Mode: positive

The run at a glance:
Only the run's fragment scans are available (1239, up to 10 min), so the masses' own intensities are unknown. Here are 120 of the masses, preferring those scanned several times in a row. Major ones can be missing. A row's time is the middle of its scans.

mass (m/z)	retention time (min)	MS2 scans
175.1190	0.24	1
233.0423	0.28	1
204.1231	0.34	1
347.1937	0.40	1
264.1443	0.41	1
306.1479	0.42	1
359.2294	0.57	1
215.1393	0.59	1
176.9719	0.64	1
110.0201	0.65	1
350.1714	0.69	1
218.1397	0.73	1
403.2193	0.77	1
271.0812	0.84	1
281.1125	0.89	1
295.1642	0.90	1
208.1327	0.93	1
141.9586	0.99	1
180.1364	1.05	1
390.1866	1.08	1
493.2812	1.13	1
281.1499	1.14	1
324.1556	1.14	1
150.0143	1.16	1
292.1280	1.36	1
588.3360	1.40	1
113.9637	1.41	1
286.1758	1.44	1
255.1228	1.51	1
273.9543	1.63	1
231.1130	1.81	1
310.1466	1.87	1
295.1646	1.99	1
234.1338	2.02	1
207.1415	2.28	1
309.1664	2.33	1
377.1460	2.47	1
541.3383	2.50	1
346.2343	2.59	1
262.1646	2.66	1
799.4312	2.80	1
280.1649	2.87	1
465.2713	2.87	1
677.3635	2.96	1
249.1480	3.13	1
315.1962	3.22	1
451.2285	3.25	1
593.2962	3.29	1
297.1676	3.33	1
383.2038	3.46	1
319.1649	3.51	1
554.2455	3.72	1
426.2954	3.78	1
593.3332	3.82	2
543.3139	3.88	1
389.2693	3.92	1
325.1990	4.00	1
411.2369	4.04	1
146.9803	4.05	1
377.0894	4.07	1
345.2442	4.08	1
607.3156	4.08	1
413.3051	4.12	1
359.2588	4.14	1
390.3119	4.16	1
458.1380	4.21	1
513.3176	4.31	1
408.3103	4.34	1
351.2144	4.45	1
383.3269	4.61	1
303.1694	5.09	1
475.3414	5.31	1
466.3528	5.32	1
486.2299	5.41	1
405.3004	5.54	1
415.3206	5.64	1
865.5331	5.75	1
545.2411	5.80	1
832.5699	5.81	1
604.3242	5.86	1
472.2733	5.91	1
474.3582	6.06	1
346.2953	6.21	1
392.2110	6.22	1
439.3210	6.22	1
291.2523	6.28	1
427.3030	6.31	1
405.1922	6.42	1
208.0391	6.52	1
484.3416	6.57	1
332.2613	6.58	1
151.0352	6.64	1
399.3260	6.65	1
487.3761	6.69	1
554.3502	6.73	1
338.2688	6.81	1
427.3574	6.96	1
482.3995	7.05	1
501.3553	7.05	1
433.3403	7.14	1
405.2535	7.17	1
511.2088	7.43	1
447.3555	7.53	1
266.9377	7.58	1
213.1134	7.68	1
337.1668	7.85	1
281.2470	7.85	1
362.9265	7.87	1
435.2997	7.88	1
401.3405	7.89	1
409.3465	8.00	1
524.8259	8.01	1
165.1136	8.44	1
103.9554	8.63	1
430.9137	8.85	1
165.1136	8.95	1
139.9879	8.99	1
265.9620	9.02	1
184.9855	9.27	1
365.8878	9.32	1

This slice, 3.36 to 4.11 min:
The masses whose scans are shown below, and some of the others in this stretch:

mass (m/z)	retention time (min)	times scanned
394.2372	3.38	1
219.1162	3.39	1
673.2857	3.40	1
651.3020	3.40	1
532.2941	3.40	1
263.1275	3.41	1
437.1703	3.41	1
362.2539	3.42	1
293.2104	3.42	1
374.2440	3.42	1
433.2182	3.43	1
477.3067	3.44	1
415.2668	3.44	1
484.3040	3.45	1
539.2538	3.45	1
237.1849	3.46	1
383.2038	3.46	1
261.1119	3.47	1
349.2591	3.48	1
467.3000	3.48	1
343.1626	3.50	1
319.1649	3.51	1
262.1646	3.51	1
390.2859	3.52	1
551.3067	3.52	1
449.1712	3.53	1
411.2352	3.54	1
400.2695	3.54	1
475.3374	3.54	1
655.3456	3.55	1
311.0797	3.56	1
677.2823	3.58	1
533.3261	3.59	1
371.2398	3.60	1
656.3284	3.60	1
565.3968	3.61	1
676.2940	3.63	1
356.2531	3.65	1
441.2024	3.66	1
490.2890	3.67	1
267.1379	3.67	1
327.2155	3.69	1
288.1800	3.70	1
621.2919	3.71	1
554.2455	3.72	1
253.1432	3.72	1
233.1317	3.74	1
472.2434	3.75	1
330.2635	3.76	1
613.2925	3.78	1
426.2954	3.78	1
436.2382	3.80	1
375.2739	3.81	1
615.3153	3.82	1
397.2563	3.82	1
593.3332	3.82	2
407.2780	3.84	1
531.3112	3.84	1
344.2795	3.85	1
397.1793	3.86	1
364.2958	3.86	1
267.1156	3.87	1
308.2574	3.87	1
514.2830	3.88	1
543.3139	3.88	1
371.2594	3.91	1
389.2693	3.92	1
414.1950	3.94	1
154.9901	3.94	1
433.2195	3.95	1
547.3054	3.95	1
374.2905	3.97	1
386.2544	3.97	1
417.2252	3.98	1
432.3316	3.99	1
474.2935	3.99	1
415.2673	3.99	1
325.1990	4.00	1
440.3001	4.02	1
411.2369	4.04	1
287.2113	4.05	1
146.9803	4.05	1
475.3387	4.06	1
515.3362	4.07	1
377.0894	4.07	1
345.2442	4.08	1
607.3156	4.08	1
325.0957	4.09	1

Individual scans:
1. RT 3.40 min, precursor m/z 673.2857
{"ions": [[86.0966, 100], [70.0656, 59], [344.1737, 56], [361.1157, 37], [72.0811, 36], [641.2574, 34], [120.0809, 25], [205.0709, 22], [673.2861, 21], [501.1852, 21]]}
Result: Ion formula probably C34H42N4NaO9+. A better scan would help confirm this. Confidence 0.71.
Peak assignments:
  70.0656 C4H8N+
  72.0811 C4H10N+
  86.0966 C5H12N+
  120.0809 C8H10N+
  205.0709 C8H13O6+
  344.1737 C20H23N3NaO+
  641.2574 C33H38N4NaO8+ loss of CH4O
  673.2861 precursor

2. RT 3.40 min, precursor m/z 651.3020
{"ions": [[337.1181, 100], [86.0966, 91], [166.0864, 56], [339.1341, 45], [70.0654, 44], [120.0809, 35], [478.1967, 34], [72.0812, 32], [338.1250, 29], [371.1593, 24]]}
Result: Likely formula C34H42N4O9 ([M+H]+, ion C34H43N4O9+). Confidence 0.83.
Peak assignments:
  70.0654 C4H8N+
  72.0812 C4H10N+
  86.0966 C5H12N+
  120.0809 C8H10N+
  166.0864 C9H12NO2+
  337.1181 C19H17N2O4+
  338.1250 C16H20NO7+
  339.1341 C19H19N2O4+
  371.1593 C20H23N2O5+
  478.1967 C26H28N3O6+ loss of C8H15NO3

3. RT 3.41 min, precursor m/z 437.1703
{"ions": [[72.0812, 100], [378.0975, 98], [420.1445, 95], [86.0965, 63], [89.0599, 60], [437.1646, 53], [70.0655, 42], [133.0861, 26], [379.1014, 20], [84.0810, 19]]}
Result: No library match. Formula candidates: C24H25N2O6+, score 0.54; C16H29N4O8S+, score 0.39. Assuming C24H25N2O6+: assigned ions: 420.1445 C24H22NO6+, 378.0975 C21H16NO6+, 86.0965 C5H12N+, 84.0810 C5H10N+, 72.0812 C4H10N+, 70.0655 C4H8N+. Neutral losses: NH3 to 420.1445, C3H9N to 378.0975.

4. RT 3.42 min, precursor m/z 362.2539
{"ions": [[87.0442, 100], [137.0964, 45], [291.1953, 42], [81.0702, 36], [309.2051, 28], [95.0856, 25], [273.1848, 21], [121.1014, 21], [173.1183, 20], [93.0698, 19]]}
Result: Likely formula C18H32O6 ([M+NH4]+, ion C18H36NO6+). Confidence 0.95.
Chance of each structure for C18H32O6 [M+NH4]+:
  delta14-10-PhytoF, CCC(O)C=CC1OC(C(O)CCCCCCCC(=O)O)CC1O 0.13
  delta14-9-PhytoF, CCC(O)C=CC(O)C1CC(O)C(CCCCCCCC(=O)O)O1 0.09
  delta10-13-PhytoF, CCC1OC(C(O)C=CC(O)CCCCCCCC(=O)O)CC1O 0.04
  FA 18:2+4O, CCC(O)C1CC(O)C(C=CC(O)CCCCCCCC(=O)O)O1 0.04
  something else 0.70
Peak assignments:
  81.0702 C6H9+
  87.0442 C4H7O2+
  93.0698 C7H9+
  95.0856 C7H11+
  121.1014 C9H13+
  137.0964 C9H13O+
  173.1183 C9H17O3+ loss of C9H19NO3
  273.1848 C18H25O2+
  291.1953 C18H27O3+
  309.2051 C18H29O4+ loss of 2 H2O + NH3

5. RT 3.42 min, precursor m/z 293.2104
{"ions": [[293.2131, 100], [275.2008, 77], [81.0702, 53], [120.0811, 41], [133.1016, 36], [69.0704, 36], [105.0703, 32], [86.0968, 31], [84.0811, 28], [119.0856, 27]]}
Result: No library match. No confident formula. Neutral losses: H2O to 275.2008. Small ions: 133.1016 C10H13+, 119.0856 C9H11+, 105.0703 C8H9+, 86.0968 C5H12N+, 84.0811 C5H10N+, 81.0702 C6H9+, 69.0704 C5H9+. Often a marker: 86.0968 (leucine or isoleucine immonium), 84.0811 (lysine or pipecolate immonium); isomers are possible.

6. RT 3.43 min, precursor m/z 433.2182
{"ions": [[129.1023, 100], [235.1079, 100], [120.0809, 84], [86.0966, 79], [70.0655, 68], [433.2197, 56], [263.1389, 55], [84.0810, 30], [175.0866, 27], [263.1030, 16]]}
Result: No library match. Formula candidates: C20H29N6O5+, score 0.09. Small ions: 129.1023 C6H13N2O+, 120.0809 C8H10N+, 86.0966 C5H12N+, 84.0810 C5H10N+, 70.0655 C4H8N+. Often a marker: 120.0809 (phenylalanine immonium), 86.0966 (leucine or isoleucine immonium), 84.0810 (lysine or pipecolate immonium); isomers are possible.

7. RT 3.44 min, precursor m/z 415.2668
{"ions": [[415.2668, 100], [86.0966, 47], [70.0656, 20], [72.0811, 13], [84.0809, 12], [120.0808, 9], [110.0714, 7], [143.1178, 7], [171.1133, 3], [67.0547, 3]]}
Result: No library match. Formula candidates: C18H35N6O5+, score 0.58. If right, neutral C18H34N6O5, [M+H]+. Assuming C18H35N6O5+: assigned product ions: 171.1133 C8H15N2O2+, 143.1178 C7H15N2O+, 120.0808 C8H10N+, 110.0714 C5H8N3+, 86.0966 C5H12N+, 84.0809 C5H10N+, 72.0811 C4H10N+, 70.0656 C4H8N+, 67.0547 C5H7+.

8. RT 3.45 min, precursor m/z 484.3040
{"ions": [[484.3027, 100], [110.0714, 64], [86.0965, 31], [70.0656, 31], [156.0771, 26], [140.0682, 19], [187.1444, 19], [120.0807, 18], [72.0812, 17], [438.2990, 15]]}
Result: Ion formula probably C24H42N3O7+. A better scan would help confirm this. Confidence 0.63.
Peak assignments:
  70.0656 C4H8N+
  72.0812 C4H10N+
  86.0965 C5H12N+
  110.0714 C5H8N3+
  120.0807 C8H10N+
  156.0771 C6H10N3O2+
  187.1444 C9H19N2O2+
  484.3027 precursor

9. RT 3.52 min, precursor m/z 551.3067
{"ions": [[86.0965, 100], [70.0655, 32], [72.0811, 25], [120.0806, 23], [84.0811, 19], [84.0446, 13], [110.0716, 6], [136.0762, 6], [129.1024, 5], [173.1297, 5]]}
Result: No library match. No confident formula. Small ions: 136.0762 C8H10NO+, 129.1024 C6H13N2O+, 120.0806 C8H10N+, 86.0965 C5H12N+, 84.0811 C5H10N+, 84.0446 C4H6NO+, 72.0811 C4H10N+, 70.0655 C4H8N+. Often a marker: 120.0806 (phenylalanine immonium), 86.0965 (leucine or isoleucine immonium), 84.0811 (lysine or pipecolate immonium); isomers are possible.

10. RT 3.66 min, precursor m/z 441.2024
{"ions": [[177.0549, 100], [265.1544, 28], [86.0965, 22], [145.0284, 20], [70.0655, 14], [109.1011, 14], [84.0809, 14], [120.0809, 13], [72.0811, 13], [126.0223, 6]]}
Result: C24H28N2O6, seen as [M+H]+; assigned to Diferuloyl putrescine, COc1cc(C=CC(=O)NCCCCNC(=O)C=Cc2ccc(O)c(OC)c2)ccc1O. Confidence 0.91. Class: Cinnamic acids and derivatives.
Chance of each structure for C24H28N2O6 [M+H]+:
  Diferuloyl putrescine, COc1cc(C=CC(=O)NCCCCNC(=O)C=Cc2ccc(O)c(OC)c2)ccc1O 0.91
  something else 0.09
Peak assignments:
  70.0655 C4H8N+
  72.0811 C4H10N+
  84.0809 C5H10N+
  86.0965 C5H12N+
  109.1011 C8H13+
  120.0809 C8H10N+
  145.0284 C9H5O2+
  177.0549 C10H9O3+ feruloyl acylium
  265.1544 C14H21N2O3+ from *NCCCCNC(=O)C=Cc1ccc(O)c(OC)c1

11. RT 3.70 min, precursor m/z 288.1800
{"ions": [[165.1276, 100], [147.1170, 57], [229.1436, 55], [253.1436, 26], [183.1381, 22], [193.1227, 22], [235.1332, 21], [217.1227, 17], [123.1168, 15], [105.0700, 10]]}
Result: Likely formula C14H22O5 ([M+NH4]+, ion C14H26NO5+). Confidence 0.99.
Peak assignments:
  105.0700 C8H9+
  123.1168 C9H15+ loss of C5H11NO5
  147.1170 C11H15+
  165.1276 C11H17O+ loss of C3H9NO4
  183.1381 C11H19O2+ loss of C3H7NO3
  193.1227 C12H17O2+
  217.1227 C14H17O2+
  229.1436 C12H21O4+ loss of C2H5NO
  235.1332 C14H19O3+ loss of 2 H2O + NH3
  253.1436 C14H21O4+ loss of H2O + NH3

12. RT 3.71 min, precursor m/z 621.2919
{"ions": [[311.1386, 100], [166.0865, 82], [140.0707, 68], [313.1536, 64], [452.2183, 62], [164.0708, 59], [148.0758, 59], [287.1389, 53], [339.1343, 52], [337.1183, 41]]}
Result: Likely formula C33H40N4O8 ([M+H]+, ion C33H41N4O8+). Confidence 0.98. Class: Tetrapyrroles and derivatives.
Peak assignments:
  140.0707 C7H10NO2+
  148.0758 C9H10NO+
  164.0708 C9H10NO2+
  166.0865 C9H12NO2+
  287.1389 C16H19N2O3+
  311.1386 C18H19N2O3+
  313.1536 C18H21N2O3+
  337.1183 C19H17N2O4+
  339.1343 C19H19N2O4+
  452.2183 C25H30N3O5+ loss of C8H11NO3

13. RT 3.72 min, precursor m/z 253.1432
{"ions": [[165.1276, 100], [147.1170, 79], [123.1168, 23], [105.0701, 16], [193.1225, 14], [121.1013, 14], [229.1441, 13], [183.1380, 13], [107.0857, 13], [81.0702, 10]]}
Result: Comes out with scan 11, and the two masses fit one molecule, C14H22O5, as [M+NH4]+ there and [M+H-H2O]+ here. That would make the ion C14H21O4+.
Peak assignments:
  81.0702 C6H9+ loss of C8H12O4
  105.0701 C8H9+ loss of C6H12O4
  107.0857 C8H11+ loss of C6H10O4
  121.1013 C9H13+ loss of C5H8O4
  123.1168 C9H15+ loss of C5H6O4
  147.1170 C11H15+ loss of C3H6O4
  165.1276 C11H17O+ loss of C3H4O3
  183.1380 C11H19O2+ loss of C3H2O2
  193.1225 C12H17O2+ loss of C2H4O2

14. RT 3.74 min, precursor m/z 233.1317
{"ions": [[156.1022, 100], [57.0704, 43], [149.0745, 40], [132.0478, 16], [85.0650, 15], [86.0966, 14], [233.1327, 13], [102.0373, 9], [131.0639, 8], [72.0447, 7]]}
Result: Likely formula C10H20N2O2S ([M+H]+, ion C10H21N2O2S+). Confidence 0.99. Class: Carboxylic acids and derivatives.
Chance of each structure for C10H20N2O2S [M+H]+:
  CCC(C)C(=O)NCCC(=O)NCCS (in silico) 0.15
  something else 0.85
Peak assignments:
  57.0704 C4H9+ loss of C6H12N2O2S
  72.0447 C3H6NO+ loss of C7H15NOS
  85.0650 C5H9O+ loss of C5H12N2OS
  86.0966 C5H12N+ loss of C5H9NO2S
  102.0373 C4H8NS+ loss of C6H13NO2
  131.0639 C5H11N2S+ loss of C5H10O2
  132.0478 C5H10NOS+ loss of C5H11NO
  149.0745 C5H13N2OS+ loss of C5H8O
  156.1022 C8H14NO2+ loss of C2H7NS
  233.1327 precursor

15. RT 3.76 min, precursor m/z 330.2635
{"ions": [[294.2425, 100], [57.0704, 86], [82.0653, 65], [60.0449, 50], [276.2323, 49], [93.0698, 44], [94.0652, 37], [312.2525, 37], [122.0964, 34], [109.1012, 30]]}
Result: Likely formula C18H35NO4 ([M+H]+, ion C18H36NO4+). Confidence 0.96.
Peak assignments:
  57.0704 C4H9+
  60.0449 C2H6NO+
  82.0653 C5H8N+
  93.0698 C7H9+
  94.0652 C6H8N+
  109.1012 C8H13+
  122.0964 C8H12N+
  276.2323 C18H30NO+ loss of 3 H2O
  294.2425 C18H32NO2+ loss of 2 H2O
  312.2525 C18H34NO3+ loss of H2O

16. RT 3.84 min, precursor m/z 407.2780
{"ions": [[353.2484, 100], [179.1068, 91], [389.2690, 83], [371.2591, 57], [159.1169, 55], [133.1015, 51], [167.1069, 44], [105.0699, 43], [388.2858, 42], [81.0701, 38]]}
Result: Precursor ion composition C24H39O5+; no structure assigned.
Peak assignments:
  81.0701 C6H9+
  105.0699 C8H9+
  133.1015 C10H13+
  159.1169 C12H15+
  167.1069 C10H15O2+
  179.1068 C11H15O2+
  353.2484 C24H33O2+ loss of 3 H2O
  371.2591 C24H35O3+ loss of 2 H2O
  389.2690 C24H37O4+ loss of H2O

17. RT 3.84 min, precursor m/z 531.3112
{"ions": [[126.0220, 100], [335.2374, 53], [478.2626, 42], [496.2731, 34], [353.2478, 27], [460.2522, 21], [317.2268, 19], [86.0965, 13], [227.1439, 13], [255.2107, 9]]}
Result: Ion formula probably C26H47N2O7S+. Confidence 0.67. Class: Steroids and steroid derivatives.
Chance of each structure for C26H43NO7S [M+NH4]+:
  CC(CCC(=O)NCCS(=O)(=O)O)C1CCC2C3C(=O)C(O)C4CC(O)CCC4(C)C3CCC12C (in silico) 0.14
  something else 0.86
Peak assignments:
  86.0965 C5H12N+
  126.0220 C2H8NO3S+
  227.1439 C16H19O+
  255.2107 C19H27+
  460.2522 C26H38NO4S+
  478.2626 C26H40NO5S+ loss of 2 H2O + NH3
  496.2731 C26H42NO6S+ loss of H2O + NH3

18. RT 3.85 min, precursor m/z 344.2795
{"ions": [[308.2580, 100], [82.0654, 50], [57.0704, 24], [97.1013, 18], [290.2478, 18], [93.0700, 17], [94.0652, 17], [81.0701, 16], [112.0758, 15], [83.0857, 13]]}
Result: Composition C19H38NO4+; not identified further. Confidence 0.99.
Peak assignments:
  57.0704 C4H9+
  81.0701 C6H9+
  82.0654 C5H8N+
  83.0857 C6H11+
  93.0700 C7H9+
  94.0652 C6H8N+
  97.1013 C7H13+
  112.0758 C6H10NO+
  290.2478 C19H32NO+ loss of 3 H2O
  308.2580 C19H34NO2+ loss of 2 H2O

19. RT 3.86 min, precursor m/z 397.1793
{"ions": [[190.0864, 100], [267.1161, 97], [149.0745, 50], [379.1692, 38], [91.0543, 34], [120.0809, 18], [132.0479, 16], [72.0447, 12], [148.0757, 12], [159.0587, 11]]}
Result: Likely formula C19H28N2O5S ([M+H]+, ion C19H29N2O5S+). Confidence 0.98.
Chance of each structure for C19H28N2O5S [M+H]+:
  CC(C)(CO)C(O)C(=O)NCCC(=O)NCCSC(=O)Cc1ccccc1 (in silico) 0.24
  something else 0.76
Peak assignments:
  72.0447 C3H6NO+
  91.0543 C7H7+
  120.0809 C8H10N+
  132.0479 C5H10NOS+
  148.0757 C9H10NO+
  149.0745 C5H13N2OS+
  159.0587 C6H11N2OS+
  190.0864 C11H12NO2+
  267.1161 C13H19N2O2S+ loss of C6H10O3
  379.1692 C19H27N2O4S+ loss of H2O

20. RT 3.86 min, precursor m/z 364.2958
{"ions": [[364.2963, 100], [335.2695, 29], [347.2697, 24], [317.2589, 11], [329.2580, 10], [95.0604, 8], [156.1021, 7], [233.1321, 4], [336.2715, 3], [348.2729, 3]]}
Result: Composition C21H38N3O2+; not identified further. Confidence 0.99.
Peak assignments:
  95.0604 C5H7N2+
  156.1021 C8H14NO2+
  317.2589 C20H33N2O+ loss of CH5NO
  329.2580 C21H33N2O+ loss of H2O + NH3
  335.2695 C20H35N2O2+ loss of CH3N
  347.2697 C21H35N2O2+ loss of NH3
  364.2963 precursor

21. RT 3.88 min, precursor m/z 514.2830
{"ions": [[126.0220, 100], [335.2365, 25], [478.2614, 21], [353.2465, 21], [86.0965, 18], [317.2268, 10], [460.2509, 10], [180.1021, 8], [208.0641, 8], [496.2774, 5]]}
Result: Likely formula C26H43NO7S ([M+H]+, ion C26H44NO7S+). Confidence 0.90. Class: Steroids and steroid derivatives.
Chance of each structure for C26H43NO7S [M+H]+:
  CC(CCC(=O)NCCS(=O)(=O)O)C1CCC2C3C(=O)C(O)C4CC(O)CCC4(C)C3CCC12C (in silico) 0.06
  7-oxo-taurodeoxycholate, CC(CCC(=O)NCCS(=O)(=O)O)C1CCC2C3C(=O)CC4CC(O)CCC4(C)C3CC(O)C12C 0.06
  something else 0.88
Peak assignments:
  86.0965 C5H12N+
  126.0220 C2H8NO3S+
  180.1021 C10H14NO2+
  208.0641 C7H14NO4S+
  317.2268 C24H29+
  335.2365 C24H31O+
  353.2465 C24H33O2+
  460.2509 C26H38NO4S+ loss of 3 H2O
  478.2614 C26H40NO5S+ loss of 2 H2O

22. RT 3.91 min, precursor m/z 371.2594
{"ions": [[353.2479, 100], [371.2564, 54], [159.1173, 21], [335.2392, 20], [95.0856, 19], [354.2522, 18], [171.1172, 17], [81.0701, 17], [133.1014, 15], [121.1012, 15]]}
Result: Formula only (level 4): ion C24H35O3+; adduct uncertain.
Peak assignments:
  81.0701 C6H9+
  95.0856 C7H11+
  121.1012 C9H13+
  133.1014 C10H13+
  159.1173 C12H15+
  171.1172 C13H15+
  353.2479 C24H33O2+ loss of H2O
  371.2564 precursor

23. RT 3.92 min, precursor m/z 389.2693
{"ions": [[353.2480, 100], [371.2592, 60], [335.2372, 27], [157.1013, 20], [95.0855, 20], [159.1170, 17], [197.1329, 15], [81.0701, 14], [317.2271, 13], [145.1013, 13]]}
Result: Composition C24H37O4+; not identified further. Confidence 1.00. Class: Steroids and steroid derivatives.
Peak assignments:
  81.0701 C6H9+
  95.0855 C7H11+
  145.1013 C11H13+
  157.1013 C12H13+
  159.1170 C12H15+
  197.1329 C15H17+ loss of C9H20O4
  317.2271 C24H29+
  335.2372 C24H31O+ loss of 3 H2O
  353.2480 C24H33O2+ loss of 2 H2O
  371.2592 C24H35O3+ loss of H2O

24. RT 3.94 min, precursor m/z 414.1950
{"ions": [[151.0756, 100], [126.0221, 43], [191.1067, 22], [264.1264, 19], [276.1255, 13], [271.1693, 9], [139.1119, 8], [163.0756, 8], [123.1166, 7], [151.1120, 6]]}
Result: Likely formula C20H31NO6S ([M+H]+, ion C20H32NO6S+). Confidence 0.98. Class: Benzopyrans.
Chance of each structure for C20H31NO6S [M+H]+:
  Cc1c(O)cc2c(c1C)OC(C)(CCCC(C)C(=O)NCCS(=O)(=O)O)CC2 (in silico) 0.21
  something else 0.79
Peak assignments:
  123.1166 C9H15+
  126.0221 C2H8NO3S+
  139.1119 C9H15O+
  151.0756 C9H11O2+
  151.1120 C10H15O+
  163.0756 C10H11O2+
  191.1067 C12H15O2+
  264.1264 C11H22NO4S+ loss of C9H10O2
  271.1693 C18H23O2+
  276.1255 C12H22NO4S+ loss of C8H10O2

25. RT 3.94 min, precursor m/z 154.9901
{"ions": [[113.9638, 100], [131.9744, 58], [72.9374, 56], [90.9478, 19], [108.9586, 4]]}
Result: Reads as inorganic or metal-containing ion. Confidence 0.80.

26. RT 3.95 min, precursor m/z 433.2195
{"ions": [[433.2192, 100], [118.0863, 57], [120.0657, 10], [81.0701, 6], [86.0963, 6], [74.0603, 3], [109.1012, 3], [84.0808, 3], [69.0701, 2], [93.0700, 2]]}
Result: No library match. Formula candidates: C19H33N2O9+, score 0.16. Small ions: 120.0657 C4H10NO3+, 118.0863 C5H12NO2+, 109.1012 C8H13+, 86.0963 C5H12N+, 84.0808 C5H10N+, 81.0701 C6H9+, 74.0603 C3H8NO+.

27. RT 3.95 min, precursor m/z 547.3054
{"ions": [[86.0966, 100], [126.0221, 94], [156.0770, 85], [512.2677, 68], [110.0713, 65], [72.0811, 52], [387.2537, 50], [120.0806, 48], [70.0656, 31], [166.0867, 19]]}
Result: Ion formula probably C26H47N2O8S+. Another ion of the same compound would help confirm this. Confidence 0.75.
Peak assignments:
  70.0656 C4H8N+
  72.0811 C4H10N+
  86.0966 C5H12N+
  120.0806 C8H10N+
  126.0221 C2H8NO3S+
  166.0867 C9H12NO2+
  387.2537 C24H35O4+
  512.2677 C26H42NO7S+ loss of H2O + NH3

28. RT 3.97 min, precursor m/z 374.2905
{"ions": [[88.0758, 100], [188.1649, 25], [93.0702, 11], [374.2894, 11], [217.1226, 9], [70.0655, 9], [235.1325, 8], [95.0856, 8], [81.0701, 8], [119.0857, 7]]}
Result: Likely formula C20H39NO5 ([M+H]+, ion C20H40NO5+). A better scan would help confirm this. Confidence 0.77.
Peak assignments:
  70.0655 C4H8N+
  81.0701 C6H9+
  88.0758 C4H10NO+
  93.0702 C7H9+
  95.0856 C7H11+
  119.0857 C9H11+
  188.1649 C10H22NO2+ loss of C10H18O3
  374.2894 precursor

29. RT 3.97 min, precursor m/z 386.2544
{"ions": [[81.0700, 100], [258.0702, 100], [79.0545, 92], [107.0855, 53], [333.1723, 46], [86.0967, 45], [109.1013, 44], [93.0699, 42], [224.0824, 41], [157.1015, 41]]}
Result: Composition C20H36NO6+; not identified further. Confidence 0.92.
Peak assignments:
  79.0545 C6H7+
  81.0700 C6H9+
  93.0699 C7H9+
  107.0855 C8H11+
  109.1013 C8H13+
  157.1015 C12H13+

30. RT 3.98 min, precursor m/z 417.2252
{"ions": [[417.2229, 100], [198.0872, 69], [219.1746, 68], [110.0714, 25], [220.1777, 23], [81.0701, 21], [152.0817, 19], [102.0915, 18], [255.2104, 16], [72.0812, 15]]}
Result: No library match. Formula candidates: C20H29N6O4+, score 0.20. Small ions: 152.0817 C7H10N3O+, 110.0714 C5H8N3+, 102.0915 C5H12NO+, 81.0701 C6H9+, 72.0812 C4H10N+. Often a marker: 110.0714 (histidine immonium); isomers are possible.

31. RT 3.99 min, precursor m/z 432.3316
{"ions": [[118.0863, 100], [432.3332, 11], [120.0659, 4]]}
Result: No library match. Formula candidates: C23H46NO6+, score 0.88. Assuming C23H46NO6+: fragments: 120.0659 C4H10NO3+, 118.0863 C5H12NO2+.

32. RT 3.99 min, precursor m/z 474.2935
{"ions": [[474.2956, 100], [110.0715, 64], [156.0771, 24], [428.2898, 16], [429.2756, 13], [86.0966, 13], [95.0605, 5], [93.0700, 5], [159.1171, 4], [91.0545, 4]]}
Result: Composition C26H40N3O5+; not identified further. Confidence 0.97.
Peak assignments:
  86.0966 C5H12N+
  91.0545 C7H7+
  93.0700 C7H9+
  95.0605 C5H7N2+
  110.0715 C5H8N3+
  156.0771 C6H10N3O2+
  159.1171 C12H15+
  428.2898 C25H38N3O3+ loss of CH2O2
  429.2756 C25H37N2O4+ loss of CH3NO
  474.2956 precursor

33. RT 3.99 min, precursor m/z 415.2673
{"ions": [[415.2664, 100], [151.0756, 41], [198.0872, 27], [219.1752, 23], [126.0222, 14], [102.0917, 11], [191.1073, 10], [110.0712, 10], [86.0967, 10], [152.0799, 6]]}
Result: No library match. No confident formula. Small ions: 110.0712 C5H8N3+, 102.0917 C5H12NO+, 86.0967 C5H12N+. Often a marker: 110.0712 (histidine immonium), 86.0967 (leucine or isoleucine immonium); isomers are possible.

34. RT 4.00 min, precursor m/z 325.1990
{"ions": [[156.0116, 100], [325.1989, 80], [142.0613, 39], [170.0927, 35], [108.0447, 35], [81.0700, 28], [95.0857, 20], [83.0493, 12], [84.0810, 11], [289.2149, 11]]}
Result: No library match. No confident formula. Small ions: 142.0613 C5H8N3O2+, 108.0447 C6H6NO+, 95.0857 C7H11+, 84.0810 C5H10N+, 83.0493 C5H7O+, 81.0700 C6H9+.

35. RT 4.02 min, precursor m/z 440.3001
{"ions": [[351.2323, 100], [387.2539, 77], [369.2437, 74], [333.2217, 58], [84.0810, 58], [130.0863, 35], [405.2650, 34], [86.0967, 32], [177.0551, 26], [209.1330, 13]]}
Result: Composition C24H42NO6+; not identified further. Confidence 0.98. Class: Steroids and steroid derivatives.
Peak assignments:
  177.0551 C10H9O3+
  209.1330 C16H17+
  351.2323 C24H31O2+
  369.2437 C24H33O3+
  387.2539 C24H35O4+ loss of 2 H2O + NH3
  405.2650 C24H37O5+ loss of H2O + NH3

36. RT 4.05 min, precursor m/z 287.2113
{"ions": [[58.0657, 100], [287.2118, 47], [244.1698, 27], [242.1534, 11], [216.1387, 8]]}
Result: Formula only (level 4): C18H26N2O, [M+H]+.
Peak assignments:
  58.0657 C3H8N+
  216.1387 C14H18NO+ loss of C4H9N
  242.1534 C16H20NO+ loss of C2H7N
  244.1698 C16H22NO+ loss of C2H5N
  287.2118 precursor

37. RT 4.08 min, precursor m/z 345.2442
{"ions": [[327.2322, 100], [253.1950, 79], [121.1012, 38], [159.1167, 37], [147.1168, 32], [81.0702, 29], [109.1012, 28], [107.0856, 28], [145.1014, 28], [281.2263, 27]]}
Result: Composition C22H33O3+; not identified further. Confidence 1.00.
Chance of each structure:
  Dinorhyocholic acid, CC(C(=O)O)C1CCC2C3C(O)C(O)C4CC(O)CCC4(C)C3CCC12C as [M+H-2H2O]+ 0.17
  CC1C(=O)OC2CC3C4CCC5CC6OC6CC5(C)C4CCC3(C)C21 as [M+H]+ 0.09
  CC1C(=O)OC2CC3C4CCC5CC(O)C(O)CC5(C)C4CCC3(C)C21 as [M+H-H2O]+ 0.07
  CC(C(=O)O)C1CCC2C3CC(=O)C45CC4CCC5(C)C3CCC12C as [M+H]+ 0.04
  CC1C(=O)OC2CC3C4CCC5CC(=O)CCC5(C)C4CCC3(C)C21 as [M+H]+ 0.04
  something else 0.59
Peak assignments:
  81.0702 C6H9+
  107.0856 C8H11+
  109.1012 C8H13+
  121.1012 C9H13+
  145.1014 C11H13+
  147.1168 C11H15+ loss of C11H18O3
  159.1167 C12H15+ loss of C10H18O3
  253.1950 C19H25+ loss of C3H8O3
  281.2263 C21H29+ loss of CH2O2 + H2O
  327.2322 C22H31O2+ loss of H2O

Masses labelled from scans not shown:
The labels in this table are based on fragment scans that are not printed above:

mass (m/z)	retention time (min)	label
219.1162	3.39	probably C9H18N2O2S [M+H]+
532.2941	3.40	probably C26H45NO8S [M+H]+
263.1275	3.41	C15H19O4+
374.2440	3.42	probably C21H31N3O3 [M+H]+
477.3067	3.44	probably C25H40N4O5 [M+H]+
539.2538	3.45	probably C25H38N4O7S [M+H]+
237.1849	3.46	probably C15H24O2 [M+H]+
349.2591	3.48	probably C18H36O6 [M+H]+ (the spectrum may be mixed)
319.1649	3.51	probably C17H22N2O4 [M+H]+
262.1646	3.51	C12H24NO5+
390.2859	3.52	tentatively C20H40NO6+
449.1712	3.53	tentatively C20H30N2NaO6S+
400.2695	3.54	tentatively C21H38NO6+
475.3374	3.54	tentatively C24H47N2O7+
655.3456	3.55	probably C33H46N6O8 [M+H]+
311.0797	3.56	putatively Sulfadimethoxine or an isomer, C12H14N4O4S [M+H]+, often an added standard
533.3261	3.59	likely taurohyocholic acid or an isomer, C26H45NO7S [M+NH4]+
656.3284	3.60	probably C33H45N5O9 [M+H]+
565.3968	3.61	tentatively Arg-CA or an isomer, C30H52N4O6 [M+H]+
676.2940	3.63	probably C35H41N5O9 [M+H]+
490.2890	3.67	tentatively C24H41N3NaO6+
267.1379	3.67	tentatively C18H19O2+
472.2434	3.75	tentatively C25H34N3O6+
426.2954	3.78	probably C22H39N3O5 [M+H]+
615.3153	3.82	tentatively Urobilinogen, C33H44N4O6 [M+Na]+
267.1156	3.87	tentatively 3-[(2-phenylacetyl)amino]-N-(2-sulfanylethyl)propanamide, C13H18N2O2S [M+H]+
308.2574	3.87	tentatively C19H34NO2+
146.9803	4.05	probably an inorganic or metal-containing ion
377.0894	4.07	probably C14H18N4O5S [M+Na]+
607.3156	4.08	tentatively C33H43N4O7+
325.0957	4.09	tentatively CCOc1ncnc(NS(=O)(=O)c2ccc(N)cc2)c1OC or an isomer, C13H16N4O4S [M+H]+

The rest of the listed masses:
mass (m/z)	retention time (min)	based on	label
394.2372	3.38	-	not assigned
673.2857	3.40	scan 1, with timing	probably [M+Na]+ of the molecule that gives 651.3020 (C34H42N4O9)
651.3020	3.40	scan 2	probably C34H42N4O9 [M+H]+
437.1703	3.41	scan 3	not assigned
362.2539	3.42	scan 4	probably C18H32O6 [M+NH4]+
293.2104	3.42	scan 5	not assigned
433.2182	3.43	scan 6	not assigned
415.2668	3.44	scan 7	not assigned
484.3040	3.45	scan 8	tentatively C24H42N3O7+
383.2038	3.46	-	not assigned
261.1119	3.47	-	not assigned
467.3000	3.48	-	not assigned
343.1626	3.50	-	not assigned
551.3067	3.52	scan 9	not assigned
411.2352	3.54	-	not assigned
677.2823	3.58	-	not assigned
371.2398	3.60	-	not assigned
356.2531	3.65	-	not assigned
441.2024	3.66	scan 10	Diferuloyl putrescine, C24H28N2O6 [M+H]+
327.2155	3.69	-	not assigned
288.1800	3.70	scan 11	probably C14H22O5 [M+NH4]+
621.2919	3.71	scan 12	probably C33H40N4O8 [M+H]+
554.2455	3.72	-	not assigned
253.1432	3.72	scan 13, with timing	probably [M+H-H2O]+ of the molecule that gives 288.1800 (C14H22O5)
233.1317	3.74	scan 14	probably C10H20N2O2S [M+H]+
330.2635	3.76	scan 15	probably C18H35NO4 [M+H]+
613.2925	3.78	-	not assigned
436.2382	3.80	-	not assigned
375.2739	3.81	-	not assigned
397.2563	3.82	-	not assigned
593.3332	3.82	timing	probably [M+H]+ of the molecule that gives 615.3153 (tentatively Urobilinogen)
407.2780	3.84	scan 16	C24H39O5+
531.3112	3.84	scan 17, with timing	probably [M+NH4]+ of the molecule that gives 514.2830 (C26H43NO7S)
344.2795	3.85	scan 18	C19H38NO4+
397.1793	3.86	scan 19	probably C19H28N2O5S [M+H]+
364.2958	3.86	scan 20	C21H38N3O2+
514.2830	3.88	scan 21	probably C26H43NO7S [M+H]+
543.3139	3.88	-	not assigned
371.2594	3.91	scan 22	C24H35O3+
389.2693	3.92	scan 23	C24H37O4+
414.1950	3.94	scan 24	probably C20H31NO6S [M+H]+
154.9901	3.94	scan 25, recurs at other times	probably an inorganic or metal-containing ion (perhaps background, or a peak's tail)
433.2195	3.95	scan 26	not assigned
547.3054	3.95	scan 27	tentatively C26H47N2O8S+
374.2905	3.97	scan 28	probably C20H39NO5 [M+H]+
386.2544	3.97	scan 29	C20H36NO6+
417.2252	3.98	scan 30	not assigned
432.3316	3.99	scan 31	not assigned
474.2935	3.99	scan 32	C26H40N3O5+
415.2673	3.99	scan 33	not assigned
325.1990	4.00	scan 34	not assigned
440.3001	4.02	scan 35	C24H42NO6+
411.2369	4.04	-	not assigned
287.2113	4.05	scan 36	probably C18H26N2O [M+H]+
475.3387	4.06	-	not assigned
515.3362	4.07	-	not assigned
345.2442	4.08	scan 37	C22H33O3+

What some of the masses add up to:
- At 3.40 min, 2 masses probably come from one molecule, C34H42N4O9: 651.3020 [M+H]+ and 673.2857 [M+Na]+.
- At 3.70 min, 2 masses probably come from one molecule, C14H22O5: 288.1800 [M+NH4]+ and 253.1432 [M+H-H2O]+.
- At 3.82 min, 2 masses probably come from one molecule, tentatively Urobilinogen (C33H44N4O6): 615.3153 [M+Na]+ and 593.3332 [M+H]+.
- At 3.88 min, 2 masses probably come from one molecule, C26H43NO7S: 514.2830 [M+H]+ and 531.3112 [M+NH4]+.